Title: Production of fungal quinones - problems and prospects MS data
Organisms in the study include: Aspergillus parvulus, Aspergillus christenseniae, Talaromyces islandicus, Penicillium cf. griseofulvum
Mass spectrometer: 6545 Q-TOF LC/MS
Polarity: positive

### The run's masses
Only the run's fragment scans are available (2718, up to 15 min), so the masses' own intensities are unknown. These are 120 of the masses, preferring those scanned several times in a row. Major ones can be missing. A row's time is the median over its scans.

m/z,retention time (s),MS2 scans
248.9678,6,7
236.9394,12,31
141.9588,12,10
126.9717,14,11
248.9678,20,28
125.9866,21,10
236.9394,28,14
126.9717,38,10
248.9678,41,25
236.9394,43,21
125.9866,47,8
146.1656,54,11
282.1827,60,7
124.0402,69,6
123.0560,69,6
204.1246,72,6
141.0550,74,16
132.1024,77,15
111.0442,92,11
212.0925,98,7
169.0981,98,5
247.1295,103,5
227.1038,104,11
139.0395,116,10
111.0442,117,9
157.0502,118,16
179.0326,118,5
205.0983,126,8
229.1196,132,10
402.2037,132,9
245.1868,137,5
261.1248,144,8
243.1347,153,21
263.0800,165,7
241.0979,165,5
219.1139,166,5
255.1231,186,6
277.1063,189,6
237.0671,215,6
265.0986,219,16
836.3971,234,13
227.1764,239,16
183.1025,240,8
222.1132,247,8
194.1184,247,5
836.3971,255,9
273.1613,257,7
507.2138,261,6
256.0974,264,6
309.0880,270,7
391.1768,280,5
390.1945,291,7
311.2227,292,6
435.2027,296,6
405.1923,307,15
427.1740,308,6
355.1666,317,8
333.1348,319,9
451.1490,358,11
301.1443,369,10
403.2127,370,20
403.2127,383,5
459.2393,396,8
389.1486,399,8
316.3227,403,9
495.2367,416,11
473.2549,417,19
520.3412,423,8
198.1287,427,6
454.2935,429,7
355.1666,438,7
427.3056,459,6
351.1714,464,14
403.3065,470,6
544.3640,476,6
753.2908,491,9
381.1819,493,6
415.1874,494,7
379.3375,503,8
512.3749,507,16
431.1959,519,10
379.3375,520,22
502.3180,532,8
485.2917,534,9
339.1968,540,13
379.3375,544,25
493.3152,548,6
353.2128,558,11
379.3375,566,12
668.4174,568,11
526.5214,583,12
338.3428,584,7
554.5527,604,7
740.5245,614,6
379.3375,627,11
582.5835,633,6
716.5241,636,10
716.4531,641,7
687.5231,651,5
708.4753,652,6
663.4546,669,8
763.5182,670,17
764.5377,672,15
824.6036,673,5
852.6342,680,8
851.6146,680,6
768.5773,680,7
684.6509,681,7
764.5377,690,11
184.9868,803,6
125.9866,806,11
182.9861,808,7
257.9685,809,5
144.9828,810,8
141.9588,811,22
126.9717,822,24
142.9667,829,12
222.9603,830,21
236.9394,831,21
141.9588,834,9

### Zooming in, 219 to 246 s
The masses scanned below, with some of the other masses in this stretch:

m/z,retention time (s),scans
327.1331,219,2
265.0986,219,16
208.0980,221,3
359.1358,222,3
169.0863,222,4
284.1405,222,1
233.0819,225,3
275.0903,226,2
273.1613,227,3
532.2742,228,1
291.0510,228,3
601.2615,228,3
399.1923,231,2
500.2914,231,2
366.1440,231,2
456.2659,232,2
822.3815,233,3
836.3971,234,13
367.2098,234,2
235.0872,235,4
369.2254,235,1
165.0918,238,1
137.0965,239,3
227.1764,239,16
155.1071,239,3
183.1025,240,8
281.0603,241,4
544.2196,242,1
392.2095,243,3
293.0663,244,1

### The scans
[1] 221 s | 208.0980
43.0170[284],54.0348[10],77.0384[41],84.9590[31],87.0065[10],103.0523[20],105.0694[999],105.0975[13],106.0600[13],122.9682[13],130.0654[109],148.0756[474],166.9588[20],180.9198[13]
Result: Likely formula C11H13NO3 ([M+H]+, ion C11H14NO3+).
Structure candidates for C11H13NO3 [M+H]+, most likely first: methyl 2-oxo-2-(2-phenylethylamino)acetate, COC(=O)C(=O)NCCc1ccccc1: 0.22 | 3-oxo-3-(2-phenylethylamino)propanoic acid, O=C(O)CC(=O)NCCc1ccccc1 (in silico): 0.14 | none of these: 0.64
Assigned peaks: m/z 148.0756 C9H10NO+ loss of C2H4O2 | m/z 130.0654 C9H8N+ loss of C2H6O3 | m/z 105.0694 C8H9+ | m/z 77.0384 C6H5+ | m/z 43.0170 C2H3O+

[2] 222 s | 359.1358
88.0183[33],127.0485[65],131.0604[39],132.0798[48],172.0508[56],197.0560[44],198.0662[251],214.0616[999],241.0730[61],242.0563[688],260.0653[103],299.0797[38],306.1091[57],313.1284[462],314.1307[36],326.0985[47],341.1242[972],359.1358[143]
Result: Mass differences fit H2O to 341.1242, CH2O2 to 313.1284. Tentative formulas, best first: C17H19N4O5+, score 0.68. If right, neutral C17H18N4O5, [M+H]+. If C17H19N4O5+: peaks explained: 341.1242 C17H17N4O4+, 313.1284 C16H17N4O3+, 306.1091 C14H16N3O5+, 260.0653 C12H10N3O4+, 198.0662 C11H8N3O+, 197.0560 C8H9N2O4+, 172.0508 C9H6N3O+, 132.0798 C9H10N+. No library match.

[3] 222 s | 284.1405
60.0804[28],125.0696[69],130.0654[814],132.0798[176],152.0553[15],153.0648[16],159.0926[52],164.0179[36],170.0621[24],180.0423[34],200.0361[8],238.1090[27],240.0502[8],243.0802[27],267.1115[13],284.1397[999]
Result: Putatively cyclo(L-Trp-L-Pro) (C16H17N3O2, [M+H]+): O=C1NC(Cc2c[nH]c3ccccc23)C(=O)N2CCCC12 Stereochemistry is not determined.
Assigned peaks: m/z 284.1397 C16H18N3O2+ (precursor) | m/z 153.0648 C7H9N2O2+ from *C1NC(=O)C2CCCN2C1=O | m/z 132.0798 C9H10N+ from *Cc1c[nH]c2ccccc12 | m/z 130.0654 C9H8N+ indolylmethyl (quinolinium) | m/z 125.0696 C6H9N2O+

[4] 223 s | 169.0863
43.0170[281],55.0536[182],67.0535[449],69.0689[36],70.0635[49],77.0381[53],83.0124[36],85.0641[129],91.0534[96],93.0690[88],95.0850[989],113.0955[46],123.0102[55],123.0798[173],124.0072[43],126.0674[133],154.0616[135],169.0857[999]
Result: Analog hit: 4-hydroxy-3,5,6-trimethyl-2H-pyran-2-one | Cc1oc(=O)c(C)c(O)c1C | [M+H]+ | delta +14.0157 | +CH2. 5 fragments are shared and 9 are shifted. Formula C9H12O3, [M+H]+. Most simply one more CH2 (methylated form or homolog), position undetermined. The scaffold is a hypothesis.
Assigned peaks: m/z 169.0857 C9H13O3+ (precursor) | m/z 123.0798 C8H11O+ loss of CH2O2 | m/z 113.0955 C7H13O+ loss of C2O2 | m/z 95.0850 C7H11+ loss of C2H2O3 | m/z 93.0690 C7H9+ loss of C2H4O3 | m/z 91.0534 C7H7+ loss of C2H6O3 | m/z 85.0641 C5H9O+ loss of C4H4O2 | m/z 83.0124 C4H3O2+ loss of C5H10O | m/z 77.0381 C6H5+ loss of C3H8O3 | m/z 69.0689 C5H9+ | m/z 67.0535 C5H7+ | m/z 55.0536 C4H7+ | m/z 43.0170 C2H3O+

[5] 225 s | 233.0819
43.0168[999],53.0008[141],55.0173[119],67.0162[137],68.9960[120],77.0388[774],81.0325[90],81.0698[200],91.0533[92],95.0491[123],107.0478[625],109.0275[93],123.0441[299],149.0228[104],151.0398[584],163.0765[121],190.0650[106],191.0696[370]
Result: Likely formula C13H12O4 ([M+H]+, ion C13H13O4+). Class: Benzopyrans.
Assigned peaks: m/z 191.0696 C11H11O3+ loss of C2H2O | m/z 149.0228 C8H5O3+ loss of C5H8O | m/z 123.0441 C7H7O2+ | m/z 109.0275 C6H5O2+ | m/z 107.0478 C7H7O+ | m/z 95.0491 C6H7O+ | m/z 91.0533 C7H7+ | m/z 81.0698 C6H9+ | m/z 81.0325 C5H5O+ | m/z 77.0388 C6H5+ | m/z 68.9960 C3HO2+ | m/z 55.0173 C3H3O+ | m/z 43.0168 C2H3O+

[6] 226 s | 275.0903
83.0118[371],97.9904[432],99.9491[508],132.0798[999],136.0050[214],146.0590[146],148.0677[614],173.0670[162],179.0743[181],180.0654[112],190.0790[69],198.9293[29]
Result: Low-mass fragments fit 132.0798 C9H10N+, 83.0118 C4H3O2+. Formula: undetermined. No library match.

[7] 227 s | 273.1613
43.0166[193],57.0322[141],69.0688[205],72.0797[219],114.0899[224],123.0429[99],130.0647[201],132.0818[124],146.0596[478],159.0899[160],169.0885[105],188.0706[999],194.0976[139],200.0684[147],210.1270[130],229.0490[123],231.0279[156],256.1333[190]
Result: Likely formula C16H20N2O2 ([M+H]+, ion C16H21N2O2+).
Structure candidates for C16H20N2O2 [M+H]+, most likely first: 3-(1H-indol-3-yl)-2-(3-methylbut-2-enylamino)propanoic acid, CC(C)=CCNC(Cc1c[nH]c2ccccc12)C(=O)O: 0.24 | R-n-dmat, C=CC(C)(C)n1cc(CC(N)C(=O)O)c2ccccc21: 0.05 | none of these: 0.71
Assigned peaks: m/z 256.1333 C16H18NO2+ loss of NH3 | m/z 210.1270 C15H16N+ loss of CH5NO2 | m/z 188.0706 C11H10NO2+ loss of C5H11N | m/z 169.0885 C12H11N+• | m/z 146.0596 C9H8NO+ | m/z 130.0647 C9H8N+ | m/z 123.0429 C7H7O2+ | m/z 114.0899 C6H12NO+ | m/z 72.0797 C4H10N+ | m/z 69.0688 C5H9+ | m/z 57.0322 C3H5O+ | m/z 43.0166 C2H3O+

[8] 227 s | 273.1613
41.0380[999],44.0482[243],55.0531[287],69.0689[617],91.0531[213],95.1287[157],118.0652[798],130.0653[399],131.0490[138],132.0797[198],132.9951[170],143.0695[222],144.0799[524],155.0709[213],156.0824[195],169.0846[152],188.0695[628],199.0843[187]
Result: Likely formula C16H20N2O2 ([M+H]+, ion C16H21N2O2+).
Structure candidates for C16H20N2O2 [M+H]+, most likely first: CC(C)=CCc1cccc2[nH]cc(CC(N)C(=O)O)c12: 0.10 | R-n-dmat, C=CC(C)(C)n1cc(CC(N)C(=O)O)c2ccccc21: 0.07 | 7-(3-methylbut-2-enyl)-tryptophan, CC(C)=CCc1cccc2c(CC(N)C(=O)O)c[nH]c12: 0.05 | 3-(1H-indol-3-yl)-2-(3-methylbut-2-enylamino)propanoic acid, CC(C)=CCNC(Cc1c[nH]c2ccccc12)C(=O)O: 0.05 | none of these: 0.73
Assigned peaks: m/z 188.0695 C11H10NO2+ loss of C5H11N | m/z 144.0799 C10H10N+ | m/z 132.0797 C9H10N+ | m/z 131.0490 C9H7O+ | m/z 130.0653 C9H8N+ | m/z 118.0652 C8H8N+ | m/z 91.0531 C7H7+ | m/z 69.0689 C5H9+ | m/z 55.0531 C4H7+ | m/z 44.0482 C2H6N+ | m/z 41.0380 C3H5+

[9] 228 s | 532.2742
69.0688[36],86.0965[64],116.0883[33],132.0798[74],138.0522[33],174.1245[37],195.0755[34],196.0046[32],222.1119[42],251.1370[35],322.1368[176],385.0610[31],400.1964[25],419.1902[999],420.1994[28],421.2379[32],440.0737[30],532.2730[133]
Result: Low-mass fragments fit 132.0798 C9H10N+, 86.0965 C5H12N+. Formula: undetermined. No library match.

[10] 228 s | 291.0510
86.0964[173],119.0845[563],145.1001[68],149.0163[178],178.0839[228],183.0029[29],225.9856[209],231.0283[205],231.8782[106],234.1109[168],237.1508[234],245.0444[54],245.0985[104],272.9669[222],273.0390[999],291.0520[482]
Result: Mass differences fit H2O to 273.0390, C2H4O2 to 231.0283. Low-mass fragments fit 119.0845 C9H11+, 86.0964 C5H12N+. Possible markers: 86.0964 (leucine or isoleucine immonium). Formula: undetermined. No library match.

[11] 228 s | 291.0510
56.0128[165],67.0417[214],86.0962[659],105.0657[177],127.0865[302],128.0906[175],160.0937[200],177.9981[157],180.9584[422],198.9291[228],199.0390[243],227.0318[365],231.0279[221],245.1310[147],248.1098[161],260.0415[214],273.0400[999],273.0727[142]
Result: Mass differences fit C2H4O2 to 231.0279, CH2O2 + H2O to 227.0318. Low-mass fragments fit 86.0962 C5H12N+, 56.0128 C2H2NO+. Possible markers: 86.0962 (leucine or isoleucine immonium). Formula: undetermined. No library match.

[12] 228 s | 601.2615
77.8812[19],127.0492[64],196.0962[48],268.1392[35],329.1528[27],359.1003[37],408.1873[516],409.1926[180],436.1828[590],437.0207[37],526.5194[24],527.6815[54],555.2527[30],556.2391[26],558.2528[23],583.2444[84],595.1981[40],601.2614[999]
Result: Tentative composition C26H38N6NaO9+.
Assigned peaks: m/z 601.2614 C26H38N6NaO9+ (precursor) | m/z 583.2444 C26H36N6NaO8+ loss of H2O | m/z 556.2391 C25H35N5NaO8+ loss of CH3NO | m/z 555.2527 C25H36N6NaO7+ loss of CH2O2 | m/z 196.0962 C10H14NO3+ | m/z 127.0492 C5H7N2O2+

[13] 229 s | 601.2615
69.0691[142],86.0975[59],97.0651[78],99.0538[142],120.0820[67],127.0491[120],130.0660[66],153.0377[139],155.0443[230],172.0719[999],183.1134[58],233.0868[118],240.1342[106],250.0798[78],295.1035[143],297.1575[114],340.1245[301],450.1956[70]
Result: Low-mass fragments fit 155.0443 C6H7N2O3+, 127.0491 C5H7N2O2+, 97.0651 C6H9O+, 69.0691 C5H9+. Formula: undetermined. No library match.

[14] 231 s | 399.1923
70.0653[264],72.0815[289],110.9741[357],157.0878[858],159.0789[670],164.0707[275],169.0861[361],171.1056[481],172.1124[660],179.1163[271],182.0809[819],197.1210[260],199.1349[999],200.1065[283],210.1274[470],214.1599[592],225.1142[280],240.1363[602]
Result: Tentative composition C22H27N2O5+.
Assigned peaks: m/z 240.1363 C16H18NO+ | m/z 225.1142 C15H15NO+• | m/z 210.1274 C15H16N+ | m/z 200.1065 C13H14NO+ | m/z 199.1349 C14H17N+• | m/z 182.0809 C9H12NO3+ | m/z 179.1163 C10H15N2O+ | m/z 172.1124 C12H14N+ | m/z 169.0861 C9H13O3+ | m/z 164.0707 C9H10NO2+ | m/z 159.0789 C11H11O+ | m/z 157.0878 C11H11N+• | m/z 72.0815 C4H10N+ | m/z 70.0653 C4H8N+

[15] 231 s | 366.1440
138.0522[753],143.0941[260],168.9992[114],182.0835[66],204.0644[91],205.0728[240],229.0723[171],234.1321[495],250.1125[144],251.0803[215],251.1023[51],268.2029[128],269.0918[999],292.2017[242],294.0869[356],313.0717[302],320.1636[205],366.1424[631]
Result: Likely formula C18H21N3O4 ([M+Na]+, ion C18H21N3NaO4+). Class: Carboxylic acids and derivatives. Another ion of the same compound would help confirm this.
Assigned peaks: m/z 366.1424 C18H21N3NaO4+ (precursor) | m/z 269.0918 C15H13N2O3+ loss of C3H8NNaO | m/z 251.0803 C15H11N2O2+ | m/z 229.0723 C14H10N2Na+ | m/z 205.0728 C12H10N2Na+ | m/z 204.0644 C11H10NO3+ | m/z 138.0522 C5H9NNaO2+

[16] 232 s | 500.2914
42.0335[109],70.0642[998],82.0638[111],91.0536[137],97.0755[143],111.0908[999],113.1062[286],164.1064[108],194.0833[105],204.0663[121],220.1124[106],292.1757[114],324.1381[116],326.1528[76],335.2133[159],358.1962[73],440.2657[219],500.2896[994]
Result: Mass differences fit C2H4O2 to 440.2657. Low-mass fragments fit 113.1062 C6H13N2+, 111.0908 C6H11N2+, 97.0755 C5H9N2+, 91.0536 C7H7+, 70.0642 C4H8N+, 42.0335 C2H4N+. Possible markers: 70.0642 (proline immonium). Formula: undetermined. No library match.

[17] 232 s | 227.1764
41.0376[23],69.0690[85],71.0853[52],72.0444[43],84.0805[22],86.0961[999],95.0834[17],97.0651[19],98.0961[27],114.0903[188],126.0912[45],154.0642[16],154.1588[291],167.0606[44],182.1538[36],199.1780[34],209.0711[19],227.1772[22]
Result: Composition C12H23N2O2+; not identified further. Class: Carboxylic acids and derivatives.
Assigned peaks: m/z 227.1772 C12H23N2O2+ (precursor) | m/z 154.1588 C10H20N+ loss of C2H3NO2 | m/z 126.0912 C7H12NO+ | m/z 114.0903 C6H12NO+ | m/z 86.0961 C5H12N+ | m/z 72.0444 C3H6NO+ | m/z 71.0853 C5H11+ | m/z 69.0690 C5H9+

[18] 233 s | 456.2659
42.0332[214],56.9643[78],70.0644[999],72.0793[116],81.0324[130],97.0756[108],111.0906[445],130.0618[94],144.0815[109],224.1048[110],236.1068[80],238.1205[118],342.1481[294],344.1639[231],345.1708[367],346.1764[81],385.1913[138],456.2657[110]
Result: Low-mass fragments fit 97.0756 C5H9N2+, 72.0793 C4H10N+, 70.0644 C4H8N+, 42.0332 C2H4N+. Possible markers: 70.0644 (proline immonium). Tentative formulas, best first: C29H34N3O2+, score 0.32. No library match.

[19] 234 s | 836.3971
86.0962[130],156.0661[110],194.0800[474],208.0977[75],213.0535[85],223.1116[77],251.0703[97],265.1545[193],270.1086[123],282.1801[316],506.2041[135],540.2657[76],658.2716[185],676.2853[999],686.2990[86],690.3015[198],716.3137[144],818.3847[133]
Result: Low-mass fragments fit 86.0962 C5H12N+. Formula: undetermined. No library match.

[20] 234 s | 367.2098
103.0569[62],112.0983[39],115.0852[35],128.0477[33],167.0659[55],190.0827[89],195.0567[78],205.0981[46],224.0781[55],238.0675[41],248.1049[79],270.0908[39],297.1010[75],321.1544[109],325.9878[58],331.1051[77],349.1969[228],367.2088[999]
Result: Mass differences fit H2O to 349.1969. Low-mass fragments fit 115.0852 C5H11N2O+. Formula: undetermined. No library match.

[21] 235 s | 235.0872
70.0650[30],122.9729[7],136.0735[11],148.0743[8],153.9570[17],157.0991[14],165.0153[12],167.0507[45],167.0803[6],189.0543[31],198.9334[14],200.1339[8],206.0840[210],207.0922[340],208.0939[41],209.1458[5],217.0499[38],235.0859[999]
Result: Likely formula C15H10N2O ([M+H]+, ion C15H11N2O+). A better scan would help confirm this.
Structure candidates for C15H10N2O [M+H]+, most likely first: 1-(furan-3-yl)-9H-pyrido[3,4-b]indole, c1ccc2c(c1)[nH]c1c(-c3ccoc3)nccc12: 0.07 | 2,10-dihydropyrrolo[2,3-a]carbazole-3-carbaldehyde, O=CC1=c2ccc3c([nH]c4ccccc43)c2=NC1: 0.03 | 1-(furan-2-yl)-9H-pyrido[3,4-b]indole, c1coc(-c2nccc3c2[nH]c2ccccc23)c1: 0.03 | none of these: 0.87
Assigned peaks: m/z 235.0859 C15H11N2O+ (precursor) | m/z 207.0922 C14H11N2+ loss of CO | m/z 206.0840 C14H10N2+•

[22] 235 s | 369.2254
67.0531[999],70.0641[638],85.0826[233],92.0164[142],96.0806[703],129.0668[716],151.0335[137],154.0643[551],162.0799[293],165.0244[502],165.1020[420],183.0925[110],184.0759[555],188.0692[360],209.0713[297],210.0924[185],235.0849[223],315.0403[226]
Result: Low-mass fragments fit 96.0806 C6H10N+, 70.0641 C4H8N+. Possible markers: 70.0641 (proline immonium). Formula: undetermined. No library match.

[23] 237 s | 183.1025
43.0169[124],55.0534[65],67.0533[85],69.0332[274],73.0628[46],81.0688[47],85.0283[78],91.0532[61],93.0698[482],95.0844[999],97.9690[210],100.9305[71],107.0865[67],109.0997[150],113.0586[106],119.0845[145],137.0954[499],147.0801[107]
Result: Likely formula C10H14O3 ([M+H]+, ion C10H15O3+).
Assigned peaks: m/z 147.0801 C10H11O+ loss of 2 H2O | m/z 137.0954 C9H13O+ loss of CH2O2 | m/z 119.0845 C9H11+ loss of CH2O2 + H2O | m/z 113.0586 C6H9O2+ loss of C4H6O | m/z 109.0997 C8H13+ loss of C2H2O3 | m/z 95.0844 C7H11+ loss of C3H4O3 | m/z 93.0698 C7H9+ loss of C3H6O3 | m/z 91.0532 C7H7+ loss of C3H8O3 | m/z 85.0283 C4H5O2+ loss of C6H10O | m/z 81.0688 C6H9+ | m/z 69.0332 C4H5O+ | m/z 67.0533 C5H7+ | m/z 55.0534 C4H7+ | m/z 43.0169 C2H3O+

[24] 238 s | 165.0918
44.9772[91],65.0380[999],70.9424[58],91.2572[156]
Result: Composition C10H13O2+; not identified further.
Assigned peaks: m/z 65.0380 C5H5+

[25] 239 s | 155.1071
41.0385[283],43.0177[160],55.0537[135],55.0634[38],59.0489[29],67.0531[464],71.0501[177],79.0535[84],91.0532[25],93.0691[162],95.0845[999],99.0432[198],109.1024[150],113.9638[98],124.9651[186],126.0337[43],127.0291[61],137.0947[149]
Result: Composition C9H15O2+; not identified further.
Assigned peaks: m/z 137.0947 C9H13O+ loss of H2O | m/z 99.0432 C5H7O2+ loss of C4H8 | m/z 95.0845 C7H11+ loss of C2H4O2 | m/z 93.0691 C7H9+ loss of C2H6O2 | m/z 79.0535 C6H7+ loss of C3H8O2 | m/z 67.0531 C5H7+ loss of C4H8O2 | m/z 55.0537 C4H7+ | m/z 43.0177 C2H3O+ | m/z 41.0385 C3H5+

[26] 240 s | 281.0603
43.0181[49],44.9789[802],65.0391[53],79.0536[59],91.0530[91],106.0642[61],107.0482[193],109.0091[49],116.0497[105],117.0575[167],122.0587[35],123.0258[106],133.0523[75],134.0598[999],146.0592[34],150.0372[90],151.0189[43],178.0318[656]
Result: Likely formula C12H12N2O4S ([M+H]+, ion C12H13N2O4S+).
Assigned peaks: m/z 178.0318 C9H8NOS+ | m/z 150.0372 C8H8NS+ | m/z 134.0598 C8H8NO+ | m/z 123.0258 C7H7S+ | m/z 117.0575 C8H7N+• | m/z 116.0497 C8H6N+ | m/z 109.0091 C6H5S+ | m/z 107.0482 C7H7O+ | m/z 106.0642 C7H8N+ | m/z 91.0530 C7H7+ | m/z 79.0536 C6H7+ | m/z 65.0391 C5H5+ | m/z 44.9789 CHS+ | m/z 43.0181 C2H3O+

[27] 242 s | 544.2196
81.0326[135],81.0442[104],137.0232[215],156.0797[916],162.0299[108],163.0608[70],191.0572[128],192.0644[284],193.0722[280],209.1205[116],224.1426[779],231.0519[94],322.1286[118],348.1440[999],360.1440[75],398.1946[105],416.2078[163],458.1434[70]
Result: Tentative formulas, best first: C28H34NO10+, score 0.53. If C28H34NO10+: assigned product ions: 458.1434 C23H24NO9+, 416.2078 C23H30NO6+, 398.1946 C23H28NO5+, 360.1440 C19H22NO6+, 348.1440 C18H22NO6+, 322.1286 C16H20NO6+, 224.1426 C16H18N+, 192.0644 C10H10NO3+, 156.0797 C11H10N+, 137.0232 C7H5O3+, 81.0326 C5H5O+. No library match.

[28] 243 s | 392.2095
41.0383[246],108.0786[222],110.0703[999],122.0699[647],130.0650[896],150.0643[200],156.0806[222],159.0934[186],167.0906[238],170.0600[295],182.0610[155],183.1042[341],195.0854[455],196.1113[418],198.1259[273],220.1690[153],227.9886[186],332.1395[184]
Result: Level 3: C22H25N5O2 | [M+H]+ | Roquefortine D or isomer | C=CC(C)(C)C12CC3C(=O)NC(Cc4cnc[nH]4)C(=O)N3C1Nc1ccccc12.
Assigned peaks: m/z 198.1259 C14H16N+ | m/z 196.1113 C14H14N+ | m/z 183.1042 C13H13N+• | m/z 170.0600 C11H8NO+ | m/z 156.0806 C11H10N+ | m/z 130.0650 C9H8N+ | m/z 122.0699 C6H8N3+ | m/z 110.0703 C5H8N3+ | m/z 41.0383 C3H5+

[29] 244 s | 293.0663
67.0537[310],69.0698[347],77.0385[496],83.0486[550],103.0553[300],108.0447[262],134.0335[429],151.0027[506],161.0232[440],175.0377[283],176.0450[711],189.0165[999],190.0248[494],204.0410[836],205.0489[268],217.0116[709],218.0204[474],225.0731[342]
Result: Likely formula C14H12O7 ([M+H]+, ion C14H13O7+).
Assigned peaks: m/z 218.0204 C11H6O5+• | m/z 205.0489 C11H9O4+ loss of C3H4O3 | m/z 204.0410 C11H8O4+• | m/z 190.0248 C10H6O4+• | m/z 176.0450 C10H8O3+• | m/z 175.0377 C10H7O3+ | m/z 161.0232 C9H5O3+ | m/z 83.0486 C5H7O+ | m/z 77.0385 C6H5+ | m/z 67.0537 C5H7+

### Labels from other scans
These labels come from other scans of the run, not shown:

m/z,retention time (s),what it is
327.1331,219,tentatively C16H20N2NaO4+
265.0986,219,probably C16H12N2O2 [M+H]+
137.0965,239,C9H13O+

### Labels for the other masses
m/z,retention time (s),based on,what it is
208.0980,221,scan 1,probably C11H13NO3 [M+H]+
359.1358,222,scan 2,unassigned
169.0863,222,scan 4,probably C9H12O3 [M+H]+
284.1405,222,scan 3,"putatively cyclo(L-Trp-L-Pro), C16H17N3O2 [M+H]+"
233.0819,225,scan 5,probably C13H12O4 [M+H]+
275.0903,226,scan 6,unassigned
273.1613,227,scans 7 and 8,probably C16H20N2O2 [M+H]+
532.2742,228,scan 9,unassigned
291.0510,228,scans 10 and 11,unassigned
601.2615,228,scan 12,tentatively C26H38N6NaO9+
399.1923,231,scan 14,tentatively C22H27N2O5+
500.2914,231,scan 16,unassigned
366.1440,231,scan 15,probably C18H21N3O4 [M+Na]+
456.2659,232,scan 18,unassigned
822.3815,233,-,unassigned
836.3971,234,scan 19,unassigned
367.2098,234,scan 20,unassigned
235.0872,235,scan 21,probably C15H10N2O [M+H]+
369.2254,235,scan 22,unassigned
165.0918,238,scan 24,C10H13O2+
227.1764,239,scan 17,C12H23N2O2+
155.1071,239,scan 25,C9H15O2+
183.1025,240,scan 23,probably C10H14O3 [M+H]+
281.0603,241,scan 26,probably C12H12N2O4S [M+H]+
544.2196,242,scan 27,unassigned
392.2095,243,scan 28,"tentatively Roquefortine D or an isomer, C22H25N5O2 [M+H]+"
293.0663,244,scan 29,probably C14H12O7 [M+H]+